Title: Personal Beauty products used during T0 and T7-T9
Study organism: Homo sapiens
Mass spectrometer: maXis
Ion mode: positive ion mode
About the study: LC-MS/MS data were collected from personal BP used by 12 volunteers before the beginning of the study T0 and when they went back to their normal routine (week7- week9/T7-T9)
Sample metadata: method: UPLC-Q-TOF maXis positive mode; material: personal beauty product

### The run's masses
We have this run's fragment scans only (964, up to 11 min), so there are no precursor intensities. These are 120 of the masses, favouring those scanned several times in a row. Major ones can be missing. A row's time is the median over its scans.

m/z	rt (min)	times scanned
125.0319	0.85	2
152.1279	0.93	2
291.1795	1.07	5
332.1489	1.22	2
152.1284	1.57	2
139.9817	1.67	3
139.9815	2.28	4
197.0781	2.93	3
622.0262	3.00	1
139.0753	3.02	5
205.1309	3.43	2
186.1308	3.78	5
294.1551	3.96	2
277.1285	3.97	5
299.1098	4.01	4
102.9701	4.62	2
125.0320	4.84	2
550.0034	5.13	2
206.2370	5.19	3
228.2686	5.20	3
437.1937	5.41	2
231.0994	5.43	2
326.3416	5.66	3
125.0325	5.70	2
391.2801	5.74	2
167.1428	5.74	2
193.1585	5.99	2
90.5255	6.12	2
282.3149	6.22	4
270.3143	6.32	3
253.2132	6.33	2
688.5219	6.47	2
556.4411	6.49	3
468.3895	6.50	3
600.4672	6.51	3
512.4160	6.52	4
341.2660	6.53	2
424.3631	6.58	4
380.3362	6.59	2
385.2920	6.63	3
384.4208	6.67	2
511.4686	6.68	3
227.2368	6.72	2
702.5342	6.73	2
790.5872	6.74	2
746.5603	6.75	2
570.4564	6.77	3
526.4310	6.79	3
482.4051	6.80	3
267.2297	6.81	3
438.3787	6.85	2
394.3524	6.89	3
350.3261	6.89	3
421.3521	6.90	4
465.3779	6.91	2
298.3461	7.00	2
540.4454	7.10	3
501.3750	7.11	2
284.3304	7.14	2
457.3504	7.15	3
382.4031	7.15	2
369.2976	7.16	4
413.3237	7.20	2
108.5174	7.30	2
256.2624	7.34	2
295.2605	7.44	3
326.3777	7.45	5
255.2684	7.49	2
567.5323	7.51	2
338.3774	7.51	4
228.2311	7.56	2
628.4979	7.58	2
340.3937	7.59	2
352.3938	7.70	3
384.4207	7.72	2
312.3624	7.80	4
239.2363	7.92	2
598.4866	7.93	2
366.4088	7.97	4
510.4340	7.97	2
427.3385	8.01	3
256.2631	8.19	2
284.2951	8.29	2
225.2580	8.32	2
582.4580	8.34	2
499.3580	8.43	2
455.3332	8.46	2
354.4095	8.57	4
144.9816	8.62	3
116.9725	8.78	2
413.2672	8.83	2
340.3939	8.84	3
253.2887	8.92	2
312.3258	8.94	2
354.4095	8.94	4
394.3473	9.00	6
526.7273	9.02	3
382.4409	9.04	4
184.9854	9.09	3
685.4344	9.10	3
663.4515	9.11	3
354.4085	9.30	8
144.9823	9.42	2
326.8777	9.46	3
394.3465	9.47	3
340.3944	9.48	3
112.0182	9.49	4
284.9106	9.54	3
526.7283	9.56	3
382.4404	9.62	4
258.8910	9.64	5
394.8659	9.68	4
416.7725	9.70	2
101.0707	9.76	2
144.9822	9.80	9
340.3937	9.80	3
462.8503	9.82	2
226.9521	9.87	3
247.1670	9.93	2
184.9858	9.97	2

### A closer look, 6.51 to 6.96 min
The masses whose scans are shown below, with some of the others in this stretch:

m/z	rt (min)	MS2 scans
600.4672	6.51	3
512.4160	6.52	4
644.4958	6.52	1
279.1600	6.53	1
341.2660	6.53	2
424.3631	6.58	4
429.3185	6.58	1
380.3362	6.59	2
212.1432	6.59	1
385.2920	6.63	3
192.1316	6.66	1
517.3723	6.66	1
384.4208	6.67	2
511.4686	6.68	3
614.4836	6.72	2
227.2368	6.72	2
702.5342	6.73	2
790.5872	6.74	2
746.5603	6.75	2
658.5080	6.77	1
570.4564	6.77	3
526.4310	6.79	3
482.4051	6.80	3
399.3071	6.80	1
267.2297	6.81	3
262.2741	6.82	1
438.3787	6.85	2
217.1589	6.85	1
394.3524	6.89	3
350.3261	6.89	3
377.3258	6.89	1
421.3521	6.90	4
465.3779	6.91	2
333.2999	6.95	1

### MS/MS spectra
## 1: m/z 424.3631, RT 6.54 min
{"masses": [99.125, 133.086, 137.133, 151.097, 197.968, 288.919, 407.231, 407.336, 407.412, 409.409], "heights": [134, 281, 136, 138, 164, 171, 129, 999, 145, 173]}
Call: Losses from the precursor: NH3 to 407.336. Fragment formulas: 407.336 C22H47O6+, 151.097 C6H15O4+, 137.133 C10H17+. [M+NH4]+ of C22H46O6; probably Laureth-5, CCCCCCCCCCCCOCCOCCOCCOCCOCCO or a near isomer. Estimated probability 0.80.

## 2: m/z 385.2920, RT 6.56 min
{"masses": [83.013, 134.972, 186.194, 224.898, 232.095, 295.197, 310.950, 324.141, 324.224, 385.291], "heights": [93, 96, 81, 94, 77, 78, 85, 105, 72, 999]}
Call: Tentative composition C20H42NaO5+. Another ion of the same compound would help confirm this.

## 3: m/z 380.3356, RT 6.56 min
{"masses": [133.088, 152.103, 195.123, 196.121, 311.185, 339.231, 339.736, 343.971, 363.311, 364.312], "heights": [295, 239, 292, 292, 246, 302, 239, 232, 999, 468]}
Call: Tentative composition C20H46NO5+. This scan alone may not settle the call. Much of the strong signal is not assigned to this ion.

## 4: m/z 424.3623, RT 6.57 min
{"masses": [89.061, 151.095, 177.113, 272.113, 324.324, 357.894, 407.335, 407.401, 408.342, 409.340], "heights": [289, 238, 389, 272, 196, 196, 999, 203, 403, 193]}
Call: Losses from the precursor: NH3 to 407.335. Peaks explained: 407.335 C22H47O6+, 324.324 C21H42NO+, 151.095 C6H15O4+. [M+NH4]+ of C22H46O6; probably Laureth-5, CCCCCCCCCCCCOCCOCCOCCOCCOCCO or a near isomer.

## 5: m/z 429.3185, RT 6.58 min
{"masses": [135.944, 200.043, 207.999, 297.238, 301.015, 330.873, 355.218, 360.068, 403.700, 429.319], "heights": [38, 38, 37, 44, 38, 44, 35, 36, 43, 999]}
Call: Comes out with scan 1, and the two masses fit one molecule, C22H46O6, as [M+NH4]+ there and [M+Na]+ here. The ion is then C22H46NaO6+.

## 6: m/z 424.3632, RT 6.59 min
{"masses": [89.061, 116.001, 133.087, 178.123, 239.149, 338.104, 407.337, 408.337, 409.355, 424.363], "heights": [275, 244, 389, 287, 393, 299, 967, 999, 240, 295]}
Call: Losses from the precursor: NH3 to 407.337. Tentative composition C22H50NO6+. Much of the strong signal is not assigned to this ion.

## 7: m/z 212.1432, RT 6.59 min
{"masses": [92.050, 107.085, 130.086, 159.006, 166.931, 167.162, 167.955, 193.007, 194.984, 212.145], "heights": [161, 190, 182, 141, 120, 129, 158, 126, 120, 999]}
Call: Fragments: 107.085 C8H11+, 92.050 C6H6N+. Tentative composition C15H18N+.

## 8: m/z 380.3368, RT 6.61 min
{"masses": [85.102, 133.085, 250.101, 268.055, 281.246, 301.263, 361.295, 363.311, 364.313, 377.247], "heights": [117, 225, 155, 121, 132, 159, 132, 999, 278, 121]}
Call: Losses from the precursor: NH3 to 363.311. Fragment formulas: 363.311 C20H43O5+, 281.246 C18H33O2+, 85.102 C6H13+. [M+NH4]+ of C20H42O5; probably 3,6,9,12-Tetraoxatetracosan-1-ol, CCCCCCCCCCCCOCCOCCOCCOCCO or a near isomer. Estimated probability 0.83.

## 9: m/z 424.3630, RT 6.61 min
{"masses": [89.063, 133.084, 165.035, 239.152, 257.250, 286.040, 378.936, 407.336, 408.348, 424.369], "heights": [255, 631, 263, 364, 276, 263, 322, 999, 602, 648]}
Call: Losses from the precursor: NH3 to 407.336. No confident formula. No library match.

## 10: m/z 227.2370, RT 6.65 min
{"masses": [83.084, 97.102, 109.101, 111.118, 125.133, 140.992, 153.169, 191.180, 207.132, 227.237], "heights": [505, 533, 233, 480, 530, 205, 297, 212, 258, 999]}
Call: Peaks explained: 125.133 C9H17+, 111.118 C8H15+, 97.102 C7H13+, 83.084 C6H11+. Tentative composition C15H31O+.

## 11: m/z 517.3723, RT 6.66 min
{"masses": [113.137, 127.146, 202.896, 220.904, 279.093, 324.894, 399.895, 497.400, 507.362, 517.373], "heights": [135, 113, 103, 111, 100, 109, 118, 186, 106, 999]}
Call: Tentative composition C26H54NaO8+. Another ion of the same compound would help confirm this.

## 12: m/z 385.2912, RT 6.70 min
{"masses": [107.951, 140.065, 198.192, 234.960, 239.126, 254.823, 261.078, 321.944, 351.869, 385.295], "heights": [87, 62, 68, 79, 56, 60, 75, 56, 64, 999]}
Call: Appears at about the same time as scan 8, and together they fit one molecule, C20H42O5, as [M+NH4]+ there and [M+Na]+ here. The ion is then C20H42NaO5+.

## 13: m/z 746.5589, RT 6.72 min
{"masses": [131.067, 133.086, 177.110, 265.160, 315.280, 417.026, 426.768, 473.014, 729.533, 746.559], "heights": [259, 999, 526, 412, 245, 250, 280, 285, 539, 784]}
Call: Losses from the precursor: NH3 to 729.533. Tentative composition C37H80NO13+. The call may need more than this one scan. Much of the strong signal is not assigned to this ion.

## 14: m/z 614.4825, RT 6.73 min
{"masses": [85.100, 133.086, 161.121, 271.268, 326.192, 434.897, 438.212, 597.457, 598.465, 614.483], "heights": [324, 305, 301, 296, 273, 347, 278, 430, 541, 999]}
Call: Losses from the precursor: NH3 to 597.457. No confident formula. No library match.

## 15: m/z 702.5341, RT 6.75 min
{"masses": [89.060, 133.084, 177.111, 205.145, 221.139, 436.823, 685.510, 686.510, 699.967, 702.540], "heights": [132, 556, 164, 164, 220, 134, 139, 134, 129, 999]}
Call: Losses from the precursor: NH3 to 685.510. No confident formula. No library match.

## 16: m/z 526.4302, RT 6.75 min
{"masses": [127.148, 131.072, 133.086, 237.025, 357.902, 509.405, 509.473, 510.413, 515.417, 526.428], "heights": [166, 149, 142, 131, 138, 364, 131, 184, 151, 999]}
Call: Losses from the precursor: NH3 to 509.405. No confident formula. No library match.

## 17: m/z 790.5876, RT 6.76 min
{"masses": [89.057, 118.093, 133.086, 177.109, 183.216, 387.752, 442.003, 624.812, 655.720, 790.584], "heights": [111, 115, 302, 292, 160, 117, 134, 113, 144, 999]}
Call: Tentative composition C39H84NO14+. The call may need more than this one scan.

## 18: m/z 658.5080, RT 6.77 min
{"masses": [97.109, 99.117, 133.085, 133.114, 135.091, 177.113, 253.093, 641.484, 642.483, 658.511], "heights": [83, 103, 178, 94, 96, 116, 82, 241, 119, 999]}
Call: Losses from the precursor: NH3 to 641.484. No confident formula. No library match.

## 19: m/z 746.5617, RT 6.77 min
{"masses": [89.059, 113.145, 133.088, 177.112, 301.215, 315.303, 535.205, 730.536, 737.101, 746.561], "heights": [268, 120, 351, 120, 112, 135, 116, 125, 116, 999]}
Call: Peaks explained: 730.536 C36H76NO13+, 315.303 C23H39+, 89.059 C4H9O2+. Tentative composition C37H80NO13+.

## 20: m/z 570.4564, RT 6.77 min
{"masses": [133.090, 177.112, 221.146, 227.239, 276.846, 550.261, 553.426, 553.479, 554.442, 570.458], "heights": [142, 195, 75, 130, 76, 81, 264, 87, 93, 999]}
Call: Losses from the precursor: NH3 to 553.426. No confident formula. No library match.

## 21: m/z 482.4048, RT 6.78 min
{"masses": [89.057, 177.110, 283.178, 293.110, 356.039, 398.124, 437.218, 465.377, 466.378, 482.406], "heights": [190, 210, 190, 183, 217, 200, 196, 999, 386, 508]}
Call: Losses from the precursor: NH3 to 465.377. The ion is C25H56NO7+. This scan alone may not settle the call.

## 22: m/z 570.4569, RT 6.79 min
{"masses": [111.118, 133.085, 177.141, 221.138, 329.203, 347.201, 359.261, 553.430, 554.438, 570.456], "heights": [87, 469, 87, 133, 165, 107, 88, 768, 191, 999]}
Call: Losses from the precursor: NH3 to 553.430. No confident formula. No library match.

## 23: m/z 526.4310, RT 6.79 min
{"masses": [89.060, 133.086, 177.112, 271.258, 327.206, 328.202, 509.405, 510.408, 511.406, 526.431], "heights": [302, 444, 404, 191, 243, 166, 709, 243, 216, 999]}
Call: Losses from the precursor: NH3 to 509.405. Tentative composition C27H60NO8+. The call may need more than this one scan.

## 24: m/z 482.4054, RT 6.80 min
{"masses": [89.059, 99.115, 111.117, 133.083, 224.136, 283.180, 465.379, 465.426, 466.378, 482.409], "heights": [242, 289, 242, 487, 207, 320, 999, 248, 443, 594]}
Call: Losses from the precursor: NH3 to 465.379. The ion is C25H56NO7+. This scan alone may not settle the call. Much of the strong signal is not assigned to this ion.

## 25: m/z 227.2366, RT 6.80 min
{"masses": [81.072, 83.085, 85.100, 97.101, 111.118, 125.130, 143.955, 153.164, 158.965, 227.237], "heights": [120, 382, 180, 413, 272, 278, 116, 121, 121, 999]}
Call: Fragments: 153.164 C11H21+, 111.118 C8H15+, 97.101 C7H13+, 85.100 C6H13+, 83.085 C6H11+. The ion is C15H31O+. Estimated probability 0.91.

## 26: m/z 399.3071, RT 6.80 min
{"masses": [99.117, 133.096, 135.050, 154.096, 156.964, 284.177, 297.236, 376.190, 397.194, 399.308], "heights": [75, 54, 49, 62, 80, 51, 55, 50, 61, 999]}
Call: Tentative composition C21H44NaO5+. Another ion of the same compound would help confirm this.

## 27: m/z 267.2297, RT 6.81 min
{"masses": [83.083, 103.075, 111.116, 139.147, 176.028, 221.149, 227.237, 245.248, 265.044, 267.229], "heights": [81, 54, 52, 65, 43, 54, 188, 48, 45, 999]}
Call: No confident formula. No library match.

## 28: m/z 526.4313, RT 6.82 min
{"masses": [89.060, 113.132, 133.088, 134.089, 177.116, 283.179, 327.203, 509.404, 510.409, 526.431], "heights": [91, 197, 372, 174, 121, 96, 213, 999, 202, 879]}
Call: Losses from the precursor: NH3 to 509.404. Tentative composition C27H60NO8+. The call may need more than this one scan. Estimated probability 0.57.

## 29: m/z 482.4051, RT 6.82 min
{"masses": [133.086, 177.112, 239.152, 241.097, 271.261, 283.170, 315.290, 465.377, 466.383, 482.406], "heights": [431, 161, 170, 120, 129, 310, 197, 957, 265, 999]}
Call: Losses from the precursor: NH3 to 465.377. The ion is C25H56NO7+. This scan alone may not settle the call.

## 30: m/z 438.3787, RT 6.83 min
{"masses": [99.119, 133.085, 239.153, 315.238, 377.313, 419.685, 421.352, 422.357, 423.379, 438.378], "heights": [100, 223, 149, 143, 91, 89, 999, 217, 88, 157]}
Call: Losses from the precursor: NH3 to 421.352. C23H52NO6+; most likely C23H48O6 as [M+NH4]+. No structure assigned. Estimated probability 0.91. Class: Organooxygen compounds. This scan alone may not settle the call.
Ranked candidates for C23H48O6 [M+NH4]+:
2-[2-[2-[2-(2-tridecoxyethoxy)ethoxy]ethoxy]ethoxy]ethanol, CCCCCCCCCCCCCOCCOCCOCCOCCOCCO: 34%
CCCCCCCCCCC(C)COCCOCCOCCOCCOCCO (in silico): 3%
other: 63%

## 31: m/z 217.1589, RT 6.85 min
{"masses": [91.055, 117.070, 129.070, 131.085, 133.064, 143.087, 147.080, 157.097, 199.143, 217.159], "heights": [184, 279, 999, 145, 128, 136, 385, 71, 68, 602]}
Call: Fragment formulas: 147.080 C10H11O+, 133.064 C9H9O+, 131.085 C10H11+, 129.070 C10H9+, 117.070 C9H9+, 91.055 C7H7+. [M+H]+ of C15H20O, probably alpha-hexylcinnamaldehyde, CCCCCCC(C=O)=Cc1ccccc1. Estimated probability 0.74. Class: Cinnamaldehydes.
Ranked candidates for C15H20O [M+H]+:
alpha-hexylcinnamaldehyde, CCCCCCC(C=O)=Cc1ccccc1: 74%
other: 26%

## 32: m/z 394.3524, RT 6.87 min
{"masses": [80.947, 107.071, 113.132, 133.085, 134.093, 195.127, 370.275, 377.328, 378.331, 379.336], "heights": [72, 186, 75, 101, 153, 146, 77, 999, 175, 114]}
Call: C21H48NO5+; most likely C21H44O5 as [M+NH4]+. No structure assigned. Estimated probability 0.92. Class: Organooxygen compounds. This scan alone may not settle the call.
Ranked candidates for C21H44O5 [M+NH4]+:
2-[2-[2-(2-tridecoxyethoxy)ethoxy]ethoxy]ethanol, CCCCCCCCCCCCCOCCOCCOCCOCCO: 21%
2-[2-[2-[2-(11-methyldodecoxy)ethoxy]ethoxy]ethoxy]ethanol, CC(C)CCCCCCCCCCOCCOCCOCCOCCO: 9%
CCCCCCCCCC(C)CCOCCOCCOCCOCCO (in silico): 3%
other: 67%

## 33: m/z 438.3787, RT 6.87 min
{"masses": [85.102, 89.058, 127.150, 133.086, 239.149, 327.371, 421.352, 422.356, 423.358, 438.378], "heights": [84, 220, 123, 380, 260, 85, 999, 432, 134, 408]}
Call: Losses from the precursor: NH3 to 421.352. Tentative composition C23H52NO6+. Another ion of the same compound would help confirm this. Estimated probability 0.77.

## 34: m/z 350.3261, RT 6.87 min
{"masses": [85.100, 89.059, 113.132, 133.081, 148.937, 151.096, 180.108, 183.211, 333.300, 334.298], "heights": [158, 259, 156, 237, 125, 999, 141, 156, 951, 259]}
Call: Losses from the precursor: NH3 to 333.300. Tentatively 2-[2-(2-tridecoxyethoxy)ethoxy]ethanol, CCCCCCCCCCCCCOCCOCCOCCO or a related isomer (C19H40O4, [M+NH4]+). This scan alone may not settle the call. Estimated probability 0.64.

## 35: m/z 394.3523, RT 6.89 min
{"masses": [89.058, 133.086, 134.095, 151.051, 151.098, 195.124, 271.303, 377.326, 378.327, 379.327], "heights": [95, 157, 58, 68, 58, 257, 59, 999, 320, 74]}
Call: Losses from the precursor: NH3 to 377.326. Tentative composition C21H48NO5+. Another ion of the same compound would help confirm this. Estimated probability 0.75.

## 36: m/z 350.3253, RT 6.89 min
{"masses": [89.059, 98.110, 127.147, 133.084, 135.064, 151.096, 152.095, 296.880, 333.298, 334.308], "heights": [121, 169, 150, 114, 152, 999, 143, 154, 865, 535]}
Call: Losses from the precursor: NH3 to 333.298. Tentatively 2-[2-(2-tridecoxyethoxy)ethoxy]ethanol, CCCCCCCCCCCCCOCCOCCOCCO or a related isomer (C19H40O4, [M+NH4]+). This scan alone may not settle the call. Estimated probability 0.64.

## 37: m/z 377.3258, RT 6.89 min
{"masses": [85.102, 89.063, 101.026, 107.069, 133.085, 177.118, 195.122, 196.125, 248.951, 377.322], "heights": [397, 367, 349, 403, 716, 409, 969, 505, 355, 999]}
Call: Comes out with scan 32, and the two masses fit one molecule, C21H44O5, as [M+NH4]+ there and [M+H]+ here. So this ion is probably C21H45O5+.

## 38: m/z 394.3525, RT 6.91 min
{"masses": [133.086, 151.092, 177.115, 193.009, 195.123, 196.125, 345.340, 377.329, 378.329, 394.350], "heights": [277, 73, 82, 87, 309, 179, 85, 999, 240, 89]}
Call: Tentative composition C21H48NO5+. Another ion of the same compound would help confirm this. Estimated probability 0.63.

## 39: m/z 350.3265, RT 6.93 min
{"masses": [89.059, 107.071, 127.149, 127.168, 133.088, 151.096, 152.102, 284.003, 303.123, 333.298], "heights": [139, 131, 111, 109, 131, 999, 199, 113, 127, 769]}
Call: Losses from the precursor: NH3 to 333.298. Peaks explained: 333.298 C19H41O4+, 151.096 C6H15O4+, 107.071 C4H11O3+. Tentatively 2-[2-(2-tridecoxyethoxy)ethoxy]ethanol, CCCCCCCCCCCCCOCCOCCOCCO or a related isomer (C19H40O4, [M+NH4]+). Estimated probability 0.51. Class: Organooxygen compounds.

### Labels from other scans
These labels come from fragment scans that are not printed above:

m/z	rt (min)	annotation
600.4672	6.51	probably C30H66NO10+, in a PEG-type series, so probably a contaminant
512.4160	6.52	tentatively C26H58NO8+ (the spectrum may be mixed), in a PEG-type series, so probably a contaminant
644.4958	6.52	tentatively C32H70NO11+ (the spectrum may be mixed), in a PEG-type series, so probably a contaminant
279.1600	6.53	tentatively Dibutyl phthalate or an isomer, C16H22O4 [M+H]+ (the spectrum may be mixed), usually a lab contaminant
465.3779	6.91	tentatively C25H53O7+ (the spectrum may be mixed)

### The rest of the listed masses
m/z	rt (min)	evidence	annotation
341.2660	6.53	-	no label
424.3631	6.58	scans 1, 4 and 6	likely Laureth-5 or an isomer, C22H46O6 [M+NH4]+, usually a lab contaminant
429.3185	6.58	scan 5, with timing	probably [M+Na]+ of the molecule that gives 424.3631 (likely Laureth-5 or an isomer), usually a lab contaminant
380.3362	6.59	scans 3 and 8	likely 3,6,9,12-Tetraoxatetracosan-1-ol or an isomer, C20H42O5 [M+NH4]+, usually a lab contaminant
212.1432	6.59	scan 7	tentatively C15H18N+
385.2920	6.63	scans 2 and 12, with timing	probably [M+Na]+ of the molecule that gives 380.3362 (likely 3,6,9,12-Tetraoxatetracosan-1-ol or an isomer), usually a lab contaminant
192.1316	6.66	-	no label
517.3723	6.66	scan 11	tentatively C26H54NaO8+
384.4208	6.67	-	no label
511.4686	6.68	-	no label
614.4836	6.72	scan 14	no label
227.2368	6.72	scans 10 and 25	tentatively C15H31O+
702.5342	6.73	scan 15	no label
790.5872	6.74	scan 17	tentatively C39H84NO14+
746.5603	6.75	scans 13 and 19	tentatively C37H80NO13+ (the spectrum may be mixed)
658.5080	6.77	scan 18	no label
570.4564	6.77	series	likely an ethoxylated polymer, one of a series with steps of C2H4O
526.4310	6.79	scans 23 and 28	tentatively C27H60NO8+, in a PEG-type series, so probably a contaminant
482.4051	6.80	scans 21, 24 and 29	probably C25H56NO7+, in a PEG-type series, so probably a contaminant
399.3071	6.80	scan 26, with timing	probably [M+Na]+ of the molecule that gives 394.3524 (C21H44O5), in a PEG-type series, so probably a contaminant
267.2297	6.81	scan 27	no label
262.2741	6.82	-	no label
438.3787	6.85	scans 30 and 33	probably C23H48O6 [M+NH4]+, in a PEG-type series, so probably a contaminant
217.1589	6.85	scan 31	likely alpha-hexylcinnamaldehyde, C15H20O [M+H]+
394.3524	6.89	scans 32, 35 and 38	probably C21H44O5 [M+NH4]+, in a PEG-type series, so probably a contaminant
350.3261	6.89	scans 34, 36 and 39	tentatively 2-[2-(2-tridecoxyethoxy)ethoxy]ethanol or an isomer, C19H40O4 [M+NH4]+, usually a lab contaminant
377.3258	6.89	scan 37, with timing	probably [M+H]+ of the molecule that gives 394.3524 (C21H44O5), in a PEG-type series, so probably a contaminant
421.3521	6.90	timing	probably [M+H]+ of the molecule that gives 438.3787 (C23H48O6), in a PEG-type series, so probably a contaminant
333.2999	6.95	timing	probably [M+H]+ of the molecule that gives 350.3261 (tentatively 2-[2-(2-tridecoxyethoxy)ethoxy]ethanol or an isomer), usually a lab contaminant

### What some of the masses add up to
- At 6.58 min, 2 masses probably come from one molecule, likely Laureth-5 or an isomer (C22H46O6), usually a lab contaminant: 424.3631 [M+NH4]+ and 429.3185 [M+Na]+.
- At 6.59 min, 2 masses probably come from one molecule, likely 3,6,9,12-Tetraoxatetracosan-1-ol or an isomer (C20H42O5), usually a lab contaminant: 380.3362 [M+NH4]+ and 385.2920 [M+Na]+.
- At 6.85 min, 2 masses probably come from one molecule, C23H48O6, in a PEG-type series, so probably a contaminant: 438.3787 [M+NH4]+ and 421.3521 [M+H]+.
- At 6.89 min, 3 masses probably come from one molecule, C21H44O5, in a PEG-type series, so probably a contaminant: 394.3524 [M+NH4]+, 377.3258 [M+H]+ and 399.3071 [M+Na]+.
- At 6.89 min, 2 masses probably come from one molecule, tentatively 2-[2-(2-tridecoxyethoxy)ethoxy]ethanol or an isomer (C19H40O4), usually a lab contaminant: 350.3261 [M+NH4]+ and 333.2999 [M+H]+.